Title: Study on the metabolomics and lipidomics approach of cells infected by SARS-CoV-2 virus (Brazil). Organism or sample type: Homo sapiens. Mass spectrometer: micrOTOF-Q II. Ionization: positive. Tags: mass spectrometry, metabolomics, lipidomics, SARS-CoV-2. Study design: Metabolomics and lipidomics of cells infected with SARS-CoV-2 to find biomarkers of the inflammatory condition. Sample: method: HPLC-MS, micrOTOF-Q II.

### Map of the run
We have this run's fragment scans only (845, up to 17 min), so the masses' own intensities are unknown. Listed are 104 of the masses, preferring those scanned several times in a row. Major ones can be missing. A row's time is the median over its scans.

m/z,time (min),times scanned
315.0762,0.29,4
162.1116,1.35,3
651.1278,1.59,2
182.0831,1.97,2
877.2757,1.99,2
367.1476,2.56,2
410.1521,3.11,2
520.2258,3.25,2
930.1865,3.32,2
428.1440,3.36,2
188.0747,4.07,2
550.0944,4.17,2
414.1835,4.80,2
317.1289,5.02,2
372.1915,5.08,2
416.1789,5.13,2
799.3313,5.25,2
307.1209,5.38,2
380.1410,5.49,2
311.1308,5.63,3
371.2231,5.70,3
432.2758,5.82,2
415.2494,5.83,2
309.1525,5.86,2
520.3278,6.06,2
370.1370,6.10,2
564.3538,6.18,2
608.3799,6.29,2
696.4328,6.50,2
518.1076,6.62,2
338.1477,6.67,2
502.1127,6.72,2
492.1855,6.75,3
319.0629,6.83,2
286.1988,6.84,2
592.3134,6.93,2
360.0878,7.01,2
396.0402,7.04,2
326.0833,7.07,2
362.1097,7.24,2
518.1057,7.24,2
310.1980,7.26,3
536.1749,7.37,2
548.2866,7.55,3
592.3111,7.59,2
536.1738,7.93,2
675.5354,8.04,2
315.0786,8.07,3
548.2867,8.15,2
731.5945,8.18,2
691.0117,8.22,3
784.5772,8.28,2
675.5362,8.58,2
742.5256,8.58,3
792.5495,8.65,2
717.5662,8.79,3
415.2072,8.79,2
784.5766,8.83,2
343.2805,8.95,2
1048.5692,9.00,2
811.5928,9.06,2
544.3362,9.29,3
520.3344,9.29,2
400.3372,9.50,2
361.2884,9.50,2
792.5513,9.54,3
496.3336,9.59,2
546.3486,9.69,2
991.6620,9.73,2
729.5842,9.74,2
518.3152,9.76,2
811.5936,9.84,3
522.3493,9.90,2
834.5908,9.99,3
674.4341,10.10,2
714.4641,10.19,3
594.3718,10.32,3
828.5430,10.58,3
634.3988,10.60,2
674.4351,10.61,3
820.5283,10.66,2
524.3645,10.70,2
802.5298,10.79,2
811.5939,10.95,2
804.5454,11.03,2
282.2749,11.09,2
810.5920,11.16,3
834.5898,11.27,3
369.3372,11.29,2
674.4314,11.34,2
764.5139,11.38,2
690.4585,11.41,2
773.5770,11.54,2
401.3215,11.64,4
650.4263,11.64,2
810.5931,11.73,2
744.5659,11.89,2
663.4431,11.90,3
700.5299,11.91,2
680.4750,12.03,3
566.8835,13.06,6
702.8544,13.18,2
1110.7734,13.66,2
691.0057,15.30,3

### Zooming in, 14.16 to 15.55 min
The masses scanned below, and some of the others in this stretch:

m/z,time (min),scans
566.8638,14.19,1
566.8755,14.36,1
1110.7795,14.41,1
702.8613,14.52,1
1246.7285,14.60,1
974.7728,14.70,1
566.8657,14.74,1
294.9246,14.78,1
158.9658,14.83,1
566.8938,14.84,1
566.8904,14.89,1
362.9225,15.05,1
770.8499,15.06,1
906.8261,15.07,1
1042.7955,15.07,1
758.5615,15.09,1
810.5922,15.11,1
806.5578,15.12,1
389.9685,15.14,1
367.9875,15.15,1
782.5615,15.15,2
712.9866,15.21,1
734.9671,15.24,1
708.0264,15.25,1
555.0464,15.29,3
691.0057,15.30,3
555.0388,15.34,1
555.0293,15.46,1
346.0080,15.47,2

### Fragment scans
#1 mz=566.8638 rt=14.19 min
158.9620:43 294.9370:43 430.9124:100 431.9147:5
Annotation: Likely inorganic or metal-containing ion.

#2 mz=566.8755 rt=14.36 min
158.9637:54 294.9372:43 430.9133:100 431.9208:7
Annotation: Likely inorganic or metal-containing ion.

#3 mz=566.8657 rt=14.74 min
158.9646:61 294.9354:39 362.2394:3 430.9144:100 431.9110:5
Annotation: Likely inorganic or metal-containing ion.

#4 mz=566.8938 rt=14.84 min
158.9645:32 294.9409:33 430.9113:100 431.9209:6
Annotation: Likely inorganic or metal-containing ion.

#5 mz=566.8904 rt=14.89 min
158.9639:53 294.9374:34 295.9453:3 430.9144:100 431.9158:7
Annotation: Likely salt cluster ion.

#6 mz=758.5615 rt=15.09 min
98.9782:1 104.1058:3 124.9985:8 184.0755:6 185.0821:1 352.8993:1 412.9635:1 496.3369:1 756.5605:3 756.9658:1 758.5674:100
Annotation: Likely the lipid PC 34:2 (C42H80NO8P, [M+H]+).
Peaks:
- m/z 104.1058 C5H14NO+
- m/z 124.9985 C2H6O4P+
- m/z 184.0755 C12H10NO+
- m/z 496.3369 C24H51NO7P+
- m/z 758.5674 C42H81NO8P+ precursor

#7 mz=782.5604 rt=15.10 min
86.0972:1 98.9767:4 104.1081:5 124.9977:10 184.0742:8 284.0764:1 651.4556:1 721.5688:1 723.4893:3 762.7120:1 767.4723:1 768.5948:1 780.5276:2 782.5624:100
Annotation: C44H81NO8P+; most likely C44H80NO8P as [M+H]+. No structure assigned.

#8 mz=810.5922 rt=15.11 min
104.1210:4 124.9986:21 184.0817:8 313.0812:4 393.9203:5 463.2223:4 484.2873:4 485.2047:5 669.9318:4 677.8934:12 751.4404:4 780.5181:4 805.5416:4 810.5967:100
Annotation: Tentatively the lipid PC 38:4 (C46H84NO8P, [M+H]+).

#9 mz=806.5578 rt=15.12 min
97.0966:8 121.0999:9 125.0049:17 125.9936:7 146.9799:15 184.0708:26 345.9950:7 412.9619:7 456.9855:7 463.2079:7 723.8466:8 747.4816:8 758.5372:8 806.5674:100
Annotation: Best ion formula, uncertain: C46H81NO8P+. This scan alone may not settle the call.

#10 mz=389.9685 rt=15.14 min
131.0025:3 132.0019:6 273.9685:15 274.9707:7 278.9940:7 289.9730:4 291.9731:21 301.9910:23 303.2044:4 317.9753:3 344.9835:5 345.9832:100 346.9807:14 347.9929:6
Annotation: Likely inorganic or metal-containing ion. This scan alone may not settle the call.

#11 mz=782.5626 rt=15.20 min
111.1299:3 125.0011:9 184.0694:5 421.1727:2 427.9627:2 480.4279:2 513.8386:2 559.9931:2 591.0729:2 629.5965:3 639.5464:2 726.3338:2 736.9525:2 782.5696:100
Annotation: Likely the lipid PC 36:4 (C44H80NO8P, [M+H]+).

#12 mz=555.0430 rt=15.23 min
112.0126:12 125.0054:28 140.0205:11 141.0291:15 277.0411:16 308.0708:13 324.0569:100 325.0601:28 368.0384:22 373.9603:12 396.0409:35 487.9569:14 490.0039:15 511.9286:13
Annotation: C24H19N4O6S3+; most likely C24H18N4O6S3 as [M+H]+. No structure assigned.
Peaks:
- m/z 112.0126 C3H2N3O2+
- m/z 125.0054 C6H5OS+
- m/z 140.0205 C5H4N2O3+•
- m/z 141.0291 C5H5N2O3+
- m/z 490.0039 C19H14N4O6S3+•
Structure candidates for C24H18N4O6S3 [M+H]+, most likely first:
- Cc1ccccc1Nc1ccc(N=Nc2snc3ccc(S(=O)(=O)O)cc23)c2cccc(S(=O)(=O)O)c12: 0.20
- not listed: 0.80

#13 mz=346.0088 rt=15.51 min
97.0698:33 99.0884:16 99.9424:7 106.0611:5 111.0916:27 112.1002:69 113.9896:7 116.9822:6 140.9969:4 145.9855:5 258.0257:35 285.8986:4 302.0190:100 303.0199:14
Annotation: Precursor loses CO2 to 302.0190. Fragments with one fitting formula: 111.0916 C6H11N2+.

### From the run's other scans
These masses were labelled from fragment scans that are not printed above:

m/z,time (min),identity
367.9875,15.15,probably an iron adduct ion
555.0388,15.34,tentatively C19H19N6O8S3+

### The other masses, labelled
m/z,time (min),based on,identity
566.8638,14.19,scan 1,probably an inorganic or metal-containing ion
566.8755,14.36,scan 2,probably an inorganic or metal-containing ion
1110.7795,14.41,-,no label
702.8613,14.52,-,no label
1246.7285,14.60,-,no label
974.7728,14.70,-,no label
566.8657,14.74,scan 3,probably an inorganic or metal-containing ion
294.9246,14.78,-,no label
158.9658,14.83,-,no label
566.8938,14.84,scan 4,probably an inorganic or metal-containing ion
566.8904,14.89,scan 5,probably a salt cluster ion
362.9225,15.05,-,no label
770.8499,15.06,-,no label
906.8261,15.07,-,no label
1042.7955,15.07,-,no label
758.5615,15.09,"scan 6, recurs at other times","likely PC 34:2, C42H80NO8P [M+H]+ (perhaps background, or a peak's tail)"
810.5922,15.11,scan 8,"tentatively PC 38:4, C46H84NO8P [M+H]+"
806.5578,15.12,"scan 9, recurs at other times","tentatively C46H81NO8P+ (perhaps background, or a peak's tail)"
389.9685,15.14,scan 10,probably an inorganic or metal-containing ion
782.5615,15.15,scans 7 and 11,"likely PC 36:4, C44H80NO8P [M+H]+"
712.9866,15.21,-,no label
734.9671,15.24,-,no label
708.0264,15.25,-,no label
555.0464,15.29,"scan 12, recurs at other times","probably C24H18N4O6S3 [M+H]+ (perhaps background, or a peak's tail)"
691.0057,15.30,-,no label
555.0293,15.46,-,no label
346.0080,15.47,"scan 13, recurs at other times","no label (perhaps background, or a peak's tail)"